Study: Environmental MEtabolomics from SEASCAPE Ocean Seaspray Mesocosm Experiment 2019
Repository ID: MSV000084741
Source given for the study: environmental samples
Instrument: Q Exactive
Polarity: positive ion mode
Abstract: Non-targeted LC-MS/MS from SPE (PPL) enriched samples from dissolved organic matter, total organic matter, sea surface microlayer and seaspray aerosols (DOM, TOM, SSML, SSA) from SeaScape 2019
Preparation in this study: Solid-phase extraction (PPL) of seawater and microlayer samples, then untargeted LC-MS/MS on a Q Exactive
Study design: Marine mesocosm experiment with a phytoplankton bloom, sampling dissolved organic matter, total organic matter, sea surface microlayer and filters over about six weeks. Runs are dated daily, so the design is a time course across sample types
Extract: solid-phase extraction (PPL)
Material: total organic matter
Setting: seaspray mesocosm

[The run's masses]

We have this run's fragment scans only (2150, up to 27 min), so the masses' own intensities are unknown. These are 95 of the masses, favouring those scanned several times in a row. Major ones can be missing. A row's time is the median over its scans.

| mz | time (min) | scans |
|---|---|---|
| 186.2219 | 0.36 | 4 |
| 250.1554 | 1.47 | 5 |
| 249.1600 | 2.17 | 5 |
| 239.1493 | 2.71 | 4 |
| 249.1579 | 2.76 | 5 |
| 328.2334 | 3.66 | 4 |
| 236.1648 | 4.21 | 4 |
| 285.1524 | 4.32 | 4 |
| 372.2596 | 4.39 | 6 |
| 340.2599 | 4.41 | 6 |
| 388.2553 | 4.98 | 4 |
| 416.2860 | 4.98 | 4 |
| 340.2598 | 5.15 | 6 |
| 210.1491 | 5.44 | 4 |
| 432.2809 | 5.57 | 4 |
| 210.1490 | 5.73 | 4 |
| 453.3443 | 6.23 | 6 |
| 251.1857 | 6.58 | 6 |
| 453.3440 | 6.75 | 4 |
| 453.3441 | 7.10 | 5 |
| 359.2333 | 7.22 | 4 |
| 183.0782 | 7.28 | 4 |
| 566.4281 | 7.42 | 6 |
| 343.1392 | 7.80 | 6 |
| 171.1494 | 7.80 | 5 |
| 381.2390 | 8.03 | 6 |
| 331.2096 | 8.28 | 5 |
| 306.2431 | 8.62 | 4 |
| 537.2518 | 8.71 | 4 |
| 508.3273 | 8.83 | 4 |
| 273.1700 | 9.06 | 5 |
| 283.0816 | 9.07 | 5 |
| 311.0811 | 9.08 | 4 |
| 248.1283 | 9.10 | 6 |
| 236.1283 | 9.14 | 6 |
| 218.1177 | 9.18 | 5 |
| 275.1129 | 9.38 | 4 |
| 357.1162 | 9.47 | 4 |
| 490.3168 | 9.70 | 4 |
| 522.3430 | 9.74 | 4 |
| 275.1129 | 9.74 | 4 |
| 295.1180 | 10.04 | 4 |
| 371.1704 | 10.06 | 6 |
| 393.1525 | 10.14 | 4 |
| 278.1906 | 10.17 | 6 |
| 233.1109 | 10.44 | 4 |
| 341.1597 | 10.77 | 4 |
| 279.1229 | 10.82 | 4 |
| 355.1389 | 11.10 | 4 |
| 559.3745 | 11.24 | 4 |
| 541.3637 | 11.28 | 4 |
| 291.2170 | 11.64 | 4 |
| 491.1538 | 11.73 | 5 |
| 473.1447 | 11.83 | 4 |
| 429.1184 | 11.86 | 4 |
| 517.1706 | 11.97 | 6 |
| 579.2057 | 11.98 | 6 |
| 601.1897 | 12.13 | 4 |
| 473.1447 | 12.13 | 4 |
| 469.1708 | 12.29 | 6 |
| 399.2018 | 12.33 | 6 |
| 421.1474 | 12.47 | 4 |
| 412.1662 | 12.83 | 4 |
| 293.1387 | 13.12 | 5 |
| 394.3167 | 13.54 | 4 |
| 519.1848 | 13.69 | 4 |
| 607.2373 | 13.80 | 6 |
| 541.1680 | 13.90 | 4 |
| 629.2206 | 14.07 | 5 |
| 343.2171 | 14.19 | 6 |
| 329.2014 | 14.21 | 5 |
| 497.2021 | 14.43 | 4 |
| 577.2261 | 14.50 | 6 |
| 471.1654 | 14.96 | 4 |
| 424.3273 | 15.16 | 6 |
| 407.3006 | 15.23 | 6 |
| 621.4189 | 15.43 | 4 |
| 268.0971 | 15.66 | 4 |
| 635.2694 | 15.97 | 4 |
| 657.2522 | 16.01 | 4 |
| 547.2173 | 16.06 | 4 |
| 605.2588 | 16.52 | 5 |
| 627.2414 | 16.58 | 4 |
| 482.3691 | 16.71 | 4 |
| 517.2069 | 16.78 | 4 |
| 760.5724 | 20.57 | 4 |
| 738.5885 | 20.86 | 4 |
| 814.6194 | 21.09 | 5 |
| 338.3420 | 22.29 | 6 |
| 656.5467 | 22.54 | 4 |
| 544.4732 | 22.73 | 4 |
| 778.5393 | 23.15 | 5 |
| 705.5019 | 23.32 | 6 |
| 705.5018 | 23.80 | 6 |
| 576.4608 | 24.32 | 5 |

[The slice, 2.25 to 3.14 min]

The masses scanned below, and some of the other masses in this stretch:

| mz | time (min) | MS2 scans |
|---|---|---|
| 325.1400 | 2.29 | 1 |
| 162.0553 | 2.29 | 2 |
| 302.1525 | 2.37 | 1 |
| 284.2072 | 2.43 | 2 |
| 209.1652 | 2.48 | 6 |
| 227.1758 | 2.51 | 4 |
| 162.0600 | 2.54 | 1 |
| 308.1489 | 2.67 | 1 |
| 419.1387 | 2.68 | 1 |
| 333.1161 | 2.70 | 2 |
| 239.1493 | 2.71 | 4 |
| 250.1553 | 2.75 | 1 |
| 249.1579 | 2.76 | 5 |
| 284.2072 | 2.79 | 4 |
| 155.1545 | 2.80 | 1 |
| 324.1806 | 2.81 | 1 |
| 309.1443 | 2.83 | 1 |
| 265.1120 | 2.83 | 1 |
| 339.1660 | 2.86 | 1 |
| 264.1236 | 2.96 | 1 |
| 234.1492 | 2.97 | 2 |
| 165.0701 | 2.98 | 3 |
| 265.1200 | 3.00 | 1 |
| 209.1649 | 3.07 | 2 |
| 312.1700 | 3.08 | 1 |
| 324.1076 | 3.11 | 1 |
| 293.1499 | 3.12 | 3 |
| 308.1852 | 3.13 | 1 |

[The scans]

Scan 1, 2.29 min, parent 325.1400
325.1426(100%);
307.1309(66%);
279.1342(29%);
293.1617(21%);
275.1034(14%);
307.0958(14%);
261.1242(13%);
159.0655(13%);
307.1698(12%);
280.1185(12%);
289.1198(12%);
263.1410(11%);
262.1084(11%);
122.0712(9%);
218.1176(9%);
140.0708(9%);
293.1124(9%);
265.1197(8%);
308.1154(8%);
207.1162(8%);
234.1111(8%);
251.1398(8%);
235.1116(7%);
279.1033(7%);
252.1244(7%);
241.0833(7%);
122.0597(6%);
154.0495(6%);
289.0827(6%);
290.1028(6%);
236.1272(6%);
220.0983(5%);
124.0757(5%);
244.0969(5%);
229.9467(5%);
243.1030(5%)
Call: Neutral losses: 2 H2O to 289.1198, CH3NO to 280.1185, CH2O2 to 279.1342, CH2O2 + H2O to 261.1242. Low-mass fragments fit 159.0655 C7H11O4+, 154.0495 C7H8NO3+, 140.0708 C7H10NO2+, 124.0757 C7H10NO+, 122.0712 C6H8N3+, 122.0597 C7H8NO+. No formula scored well. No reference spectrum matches.

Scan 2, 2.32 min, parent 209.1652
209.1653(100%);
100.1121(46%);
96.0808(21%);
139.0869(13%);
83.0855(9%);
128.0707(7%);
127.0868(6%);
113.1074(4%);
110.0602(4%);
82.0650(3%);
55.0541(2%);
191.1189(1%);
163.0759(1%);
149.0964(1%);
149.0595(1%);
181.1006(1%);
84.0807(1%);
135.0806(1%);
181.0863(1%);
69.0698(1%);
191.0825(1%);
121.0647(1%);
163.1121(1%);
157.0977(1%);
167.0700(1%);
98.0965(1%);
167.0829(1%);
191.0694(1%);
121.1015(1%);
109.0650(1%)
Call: Ion formula C12H21N2O+; adduct and structure open.
Annotated peaks:
209.1653 precursor
139.0869 C7H11N2O+ (loss of C5H10)
127.0868 C6H11N2O+ (loss of C6H10)
113.1074 C6H13N2+ (loss of C6H8O)
110.0602 C6H8NO+ (loss of C6H13N)
100.1121 C6H14N+ (loss of C6H7NO)
96.0808 C6H10N+ (loss of C6H11NO)
83.0855 C6H11+ (loss of C6H10N2O)
82.0650 C5H8N+ (loss of C7H13NO)

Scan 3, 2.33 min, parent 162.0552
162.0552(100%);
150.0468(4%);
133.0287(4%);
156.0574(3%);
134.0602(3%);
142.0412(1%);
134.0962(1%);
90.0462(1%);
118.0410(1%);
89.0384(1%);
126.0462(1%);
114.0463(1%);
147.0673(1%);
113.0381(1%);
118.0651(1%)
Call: Ion formula C9H8NO2+; adduct and structure open.

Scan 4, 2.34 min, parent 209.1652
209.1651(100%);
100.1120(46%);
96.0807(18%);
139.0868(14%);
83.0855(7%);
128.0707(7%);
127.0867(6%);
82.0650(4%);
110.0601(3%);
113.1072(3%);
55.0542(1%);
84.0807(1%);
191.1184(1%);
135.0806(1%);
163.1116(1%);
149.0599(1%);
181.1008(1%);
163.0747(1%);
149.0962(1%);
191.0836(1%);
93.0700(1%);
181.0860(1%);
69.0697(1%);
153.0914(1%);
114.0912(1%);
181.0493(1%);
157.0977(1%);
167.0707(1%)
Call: Ion formula C12H21N2O+; adduct and structure open.
Annotated peaks:
209.1651 precursor
139.0868 C7H11N2O+ (loss of C5H10)
127.0867 C6H11N2O+ (loss of C6H10)
113.1072 C6H13N2+ (loss of C6H8O)
110.0601 C6H8NO+ (loss of C6H13N)
100.1120 C6H14N+ (loss of C6H7NO)
96.0807 C6H10N+ (loss of C6H11NO)
83.0855 C6H11+ (loss of C6H10N2O)
82.0650 C5H8N+ (loss of C7H13NO)

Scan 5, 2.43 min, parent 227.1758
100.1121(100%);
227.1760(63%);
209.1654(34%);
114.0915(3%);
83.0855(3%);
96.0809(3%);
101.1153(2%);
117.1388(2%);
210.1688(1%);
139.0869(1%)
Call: Ion formula C12H23N2O2+; adduct and structure open.
Annotated peaks:
227.1760 precursor
209.1654 C12H21N2O+ (loss of H2O)
100.1121 C6H14N+ (loss of C6H9NO2)

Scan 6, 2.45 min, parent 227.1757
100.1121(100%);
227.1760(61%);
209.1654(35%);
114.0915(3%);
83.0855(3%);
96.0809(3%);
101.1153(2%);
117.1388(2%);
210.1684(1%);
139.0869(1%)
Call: Ion formula C12H23N2O2+; adduct and structure open.
Annotated peaks:
227.1760 precursor
209.1654 C12H21N2O+ (loss of H2O)
100.1121 C6H14N+ (loss of C6H9NO2)

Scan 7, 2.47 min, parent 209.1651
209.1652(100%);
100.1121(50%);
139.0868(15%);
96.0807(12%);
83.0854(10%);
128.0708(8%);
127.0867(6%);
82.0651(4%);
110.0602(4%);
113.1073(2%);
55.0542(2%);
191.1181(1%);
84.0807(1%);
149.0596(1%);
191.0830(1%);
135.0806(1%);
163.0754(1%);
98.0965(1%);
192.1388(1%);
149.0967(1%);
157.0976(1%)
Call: Ion formula C12H21N2O+; adduct and structure open.
Annotated peaks:
209.1652 precursor
139.0868 C7H11N2O+ (loss of C5H10)
127.0867 C6H11N2O+ (loss of C6H10)
113.1073 C6H13N2+ (loss of C6H8O)
110.0602 C6H8NO+ (loss of C6H13N)
100.1121 C6H14N+ (loss of C6H7NO)
96.0807 C6H10N+ (loss of C6H11NO)
83.0854 C6H11+ (loss of C6H10N2O)
82.0651 C5H8N+ (loss of C7H13NO)

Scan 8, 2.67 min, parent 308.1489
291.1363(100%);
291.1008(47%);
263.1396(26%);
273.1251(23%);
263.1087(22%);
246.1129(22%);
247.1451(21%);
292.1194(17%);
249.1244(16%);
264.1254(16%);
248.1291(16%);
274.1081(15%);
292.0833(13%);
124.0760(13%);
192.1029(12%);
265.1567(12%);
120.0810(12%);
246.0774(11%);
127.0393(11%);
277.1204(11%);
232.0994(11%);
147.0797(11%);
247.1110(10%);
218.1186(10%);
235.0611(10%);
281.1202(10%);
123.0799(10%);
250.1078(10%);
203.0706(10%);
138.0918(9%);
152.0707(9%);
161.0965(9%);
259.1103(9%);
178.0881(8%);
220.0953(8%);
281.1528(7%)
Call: Low-mass fragments fit 152.0707 C8H10NO2+, 138.0918 C8H12NO+, 127.0393 C6H7O3+, 124.0760 C7H10NO+, 120.0810 C8H10N+. No formula scored well. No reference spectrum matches.

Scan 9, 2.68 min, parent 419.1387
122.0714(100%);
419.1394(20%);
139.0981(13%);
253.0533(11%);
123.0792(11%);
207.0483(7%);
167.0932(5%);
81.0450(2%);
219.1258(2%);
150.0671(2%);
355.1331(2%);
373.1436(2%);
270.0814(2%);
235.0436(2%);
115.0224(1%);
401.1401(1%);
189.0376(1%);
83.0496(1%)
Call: Ion formula probably C19H23N4O5S+.
Annotated peaks:
419.1394 precursor
253.0533 C12H13O4S+ (loss of C7H10N4O)
207.0483 C11H11O2S+
167.0932 C7H11N4O+
139.0981 C6H11N4+
123.0792 C6H9N3+•
122.0714 C6H8N3+
Ranked candidates for C19H22N4O5S [M+H]+:
0.10 CC(=C(CCOC(=O)c1ccccc1)S(=O)O)N(C=O)Cc1cnc(C)nc1N
0.90 something else

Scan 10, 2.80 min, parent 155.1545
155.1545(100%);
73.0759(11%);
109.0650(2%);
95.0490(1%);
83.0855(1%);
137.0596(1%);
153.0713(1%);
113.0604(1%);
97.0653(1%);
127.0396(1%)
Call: Ion C9H19N2+, likely [M+H]+ of C9H18N2; structure open.
Annotated peaks:
155.1545 precursor
83.0855 C6H11+ (loss of C3H8N2)
73.0759 C3H9N2+ (loss of C6H10)
Ranked candidates for C9H18N2 [M+H]+:
0.07 N'-cyclohexyl-N,N-dimethylmethanimidamide, CN(C)C=NC1CCCCC1
0.03 N'-cyclohexylpropanimidamide, CCC(N)=NC1CCCCC1
0.90 something else

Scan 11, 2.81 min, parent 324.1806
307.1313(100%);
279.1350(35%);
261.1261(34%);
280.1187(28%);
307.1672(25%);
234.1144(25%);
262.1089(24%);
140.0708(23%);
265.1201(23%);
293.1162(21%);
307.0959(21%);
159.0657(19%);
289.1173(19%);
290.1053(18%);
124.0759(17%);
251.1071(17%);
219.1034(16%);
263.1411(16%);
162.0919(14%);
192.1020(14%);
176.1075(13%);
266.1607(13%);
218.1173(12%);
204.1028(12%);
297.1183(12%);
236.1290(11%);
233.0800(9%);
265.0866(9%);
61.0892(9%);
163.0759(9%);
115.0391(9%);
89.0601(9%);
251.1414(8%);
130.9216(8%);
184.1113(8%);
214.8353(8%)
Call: Low-mass fragments fit 159.0657 C7H11O4+, 140.0708 C7H10NO2+, 124.0759 C7H10NO+, 115.0391 C5H7O3+, 89.0601 C4H9O2+. No formula scored well. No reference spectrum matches.

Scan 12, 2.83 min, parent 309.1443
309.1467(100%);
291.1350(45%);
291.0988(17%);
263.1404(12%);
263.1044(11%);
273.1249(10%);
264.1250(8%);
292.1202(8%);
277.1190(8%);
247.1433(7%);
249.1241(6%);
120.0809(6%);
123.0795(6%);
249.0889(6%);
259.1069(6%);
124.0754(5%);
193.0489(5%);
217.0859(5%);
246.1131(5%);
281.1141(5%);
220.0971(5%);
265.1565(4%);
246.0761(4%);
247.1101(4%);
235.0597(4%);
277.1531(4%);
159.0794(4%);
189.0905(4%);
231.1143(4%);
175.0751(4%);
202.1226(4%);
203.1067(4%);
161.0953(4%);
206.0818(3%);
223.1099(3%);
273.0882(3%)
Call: Neutral losses: C2H4 to 281.1141, CH4O to 277.1190, C2H4O2 to 249.1241. Low-mass fragments fit 124.0754 C7H10NO+, 120.0809 C8H10N+. No formula scored well. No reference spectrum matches.

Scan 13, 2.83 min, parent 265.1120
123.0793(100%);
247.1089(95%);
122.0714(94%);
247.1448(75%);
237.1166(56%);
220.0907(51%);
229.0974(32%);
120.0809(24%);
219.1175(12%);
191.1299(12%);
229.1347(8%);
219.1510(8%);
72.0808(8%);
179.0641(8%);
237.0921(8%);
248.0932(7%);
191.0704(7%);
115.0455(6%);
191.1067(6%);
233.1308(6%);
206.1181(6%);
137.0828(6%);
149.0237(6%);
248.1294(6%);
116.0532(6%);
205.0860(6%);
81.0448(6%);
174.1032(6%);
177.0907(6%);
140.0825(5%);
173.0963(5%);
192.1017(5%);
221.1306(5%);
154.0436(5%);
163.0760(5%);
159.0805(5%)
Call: Neutral losses: CO to 237.1166, CH3NO to 220.0907. Low-mass fragments fit 174.1032 C10H12N3+, 122.0714 C6H8N3+, 120.0809 C8H10N+, 81.0448 C4H5N2+, 72.0808 C4H10N+. No formula scored well. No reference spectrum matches.

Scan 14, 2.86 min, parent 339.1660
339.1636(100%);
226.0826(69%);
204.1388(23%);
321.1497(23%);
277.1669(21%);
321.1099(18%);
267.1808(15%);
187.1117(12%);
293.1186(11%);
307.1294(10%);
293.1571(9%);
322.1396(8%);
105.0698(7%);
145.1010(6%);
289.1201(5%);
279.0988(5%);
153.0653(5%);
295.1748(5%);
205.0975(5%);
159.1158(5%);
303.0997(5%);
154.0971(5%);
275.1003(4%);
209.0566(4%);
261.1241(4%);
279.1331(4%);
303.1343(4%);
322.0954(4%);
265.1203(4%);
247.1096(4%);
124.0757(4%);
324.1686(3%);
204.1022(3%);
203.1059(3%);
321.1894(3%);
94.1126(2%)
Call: Neutral losses: NH3 to 322.1396. Low-mass fragments fit 145.1010 C11H13+, 124.0757 C7H10NO+, 105.0698 C8H9+. No formula scored well. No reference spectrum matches.

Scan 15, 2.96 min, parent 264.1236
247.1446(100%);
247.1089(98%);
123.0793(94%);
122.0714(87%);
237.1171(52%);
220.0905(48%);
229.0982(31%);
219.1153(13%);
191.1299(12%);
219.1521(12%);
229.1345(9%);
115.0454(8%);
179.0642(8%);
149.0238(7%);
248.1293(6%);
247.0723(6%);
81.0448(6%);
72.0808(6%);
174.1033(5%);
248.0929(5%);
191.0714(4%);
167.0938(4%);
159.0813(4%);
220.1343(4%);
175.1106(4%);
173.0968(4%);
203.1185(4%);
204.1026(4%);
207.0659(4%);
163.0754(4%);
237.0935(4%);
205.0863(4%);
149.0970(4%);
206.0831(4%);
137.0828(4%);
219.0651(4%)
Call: Low-mass fragments fit 122.0714 C6H8N3+, 81.0448 C4H5N2+, 72.0808 C4H10N+. No formula scored well. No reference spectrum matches.

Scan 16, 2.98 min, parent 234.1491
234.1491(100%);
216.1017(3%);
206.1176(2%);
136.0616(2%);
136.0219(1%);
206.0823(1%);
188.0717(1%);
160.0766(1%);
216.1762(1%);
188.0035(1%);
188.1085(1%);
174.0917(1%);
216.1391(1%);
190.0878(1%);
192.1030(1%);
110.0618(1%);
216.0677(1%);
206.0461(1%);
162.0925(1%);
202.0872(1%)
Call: Ion formula C14H20NO2+; adduct and structure open. A better scan would help confirm this.

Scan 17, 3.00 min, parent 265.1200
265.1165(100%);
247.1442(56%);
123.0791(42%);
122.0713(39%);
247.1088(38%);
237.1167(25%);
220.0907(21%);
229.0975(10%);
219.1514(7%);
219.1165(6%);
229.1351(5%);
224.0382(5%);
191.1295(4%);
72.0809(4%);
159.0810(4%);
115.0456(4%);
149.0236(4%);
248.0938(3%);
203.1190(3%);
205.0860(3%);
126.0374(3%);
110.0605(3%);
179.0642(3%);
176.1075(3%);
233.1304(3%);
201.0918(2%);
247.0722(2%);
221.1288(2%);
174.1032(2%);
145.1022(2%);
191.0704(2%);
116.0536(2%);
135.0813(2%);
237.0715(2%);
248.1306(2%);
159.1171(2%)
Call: Neutral losses: H2O to 247.1088. Low-mass fragments fit 122.0713 C6H8N3+, 72.0809 C4H10N+. No formula scored well. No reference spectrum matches.

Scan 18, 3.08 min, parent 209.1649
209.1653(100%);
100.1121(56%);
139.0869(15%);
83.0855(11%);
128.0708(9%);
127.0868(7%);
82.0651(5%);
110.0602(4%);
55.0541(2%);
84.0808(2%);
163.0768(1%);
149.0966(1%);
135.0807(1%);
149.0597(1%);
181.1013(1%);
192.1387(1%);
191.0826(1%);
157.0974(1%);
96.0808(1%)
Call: Ion formula C12H21N2O+; adduct and structure open.
Annotated peaks:
209.1653 precursor
139.0869 C7H11N2O+ (loss of C5H10)
127.0868 C6H11N2O+ (loss of C6H10)
110.0602 C6H8NO+ (loss of C6H13N)
100.1121 C6H14N+ (loss of C6H7NO)
83.0855 C6H11+ (loss of C6H10N2O)
82.0651 C5H8N+ (loss of C7H13NO)

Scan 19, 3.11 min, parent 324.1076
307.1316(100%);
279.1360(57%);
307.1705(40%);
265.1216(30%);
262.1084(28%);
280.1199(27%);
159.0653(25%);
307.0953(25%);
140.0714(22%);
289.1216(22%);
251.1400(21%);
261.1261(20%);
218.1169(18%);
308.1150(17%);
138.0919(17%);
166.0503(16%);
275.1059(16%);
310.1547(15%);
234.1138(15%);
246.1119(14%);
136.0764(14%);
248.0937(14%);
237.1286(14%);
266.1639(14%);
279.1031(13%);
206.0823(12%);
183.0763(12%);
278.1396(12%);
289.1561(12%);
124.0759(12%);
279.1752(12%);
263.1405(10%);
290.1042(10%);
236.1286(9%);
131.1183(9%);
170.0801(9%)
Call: Low-mass fragments fit 159.0653 C7H11O4+, 138.0919 C8H12NO+, 131.1183 C6H15N2O+, 124.0759 C7H10NO+. No formula scored well. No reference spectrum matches.

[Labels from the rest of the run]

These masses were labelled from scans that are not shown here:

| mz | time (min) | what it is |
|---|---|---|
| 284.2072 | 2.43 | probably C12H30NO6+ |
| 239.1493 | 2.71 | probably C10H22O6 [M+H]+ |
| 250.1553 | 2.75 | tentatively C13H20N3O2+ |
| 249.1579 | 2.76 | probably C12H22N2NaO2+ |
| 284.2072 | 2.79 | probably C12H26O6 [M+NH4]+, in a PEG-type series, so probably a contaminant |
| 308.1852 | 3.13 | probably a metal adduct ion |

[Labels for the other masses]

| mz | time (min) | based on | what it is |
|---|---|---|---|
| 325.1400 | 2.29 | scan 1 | unlabelled |
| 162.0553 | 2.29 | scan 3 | probably C9H8NO2+ |
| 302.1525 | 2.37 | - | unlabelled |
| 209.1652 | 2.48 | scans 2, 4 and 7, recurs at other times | C12H21N2O+ (perhaps background, or a peak's tail) |
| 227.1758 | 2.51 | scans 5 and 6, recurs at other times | C12H23N2O2+ (perhaps background, or a peak's tail) |
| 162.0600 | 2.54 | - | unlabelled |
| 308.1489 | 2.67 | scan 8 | unlabelled |
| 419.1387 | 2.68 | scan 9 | tentatively C19H23N4O5S+ |
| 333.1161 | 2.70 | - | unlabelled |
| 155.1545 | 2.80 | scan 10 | probably C9H18N2 [M+H]+ |
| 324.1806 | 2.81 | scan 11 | unlabelled |
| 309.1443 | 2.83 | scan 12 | unlabelled |
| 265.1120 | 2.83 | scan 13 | unlabelled |
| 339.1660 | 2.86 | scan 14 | unlabelled |
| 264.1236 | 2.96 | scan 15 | unlabelled |
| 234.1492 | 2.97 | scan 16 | probably C14H20NO2+ |
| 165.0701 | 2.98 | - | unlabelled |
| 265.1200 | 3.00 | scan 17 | unlabelled |
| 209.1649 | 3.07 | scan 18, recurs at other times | C12H21N2O+ (perhaps background, or a peak's tail) |
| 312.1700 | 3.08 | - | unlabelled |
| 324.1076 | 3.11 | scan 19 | unlabelled |
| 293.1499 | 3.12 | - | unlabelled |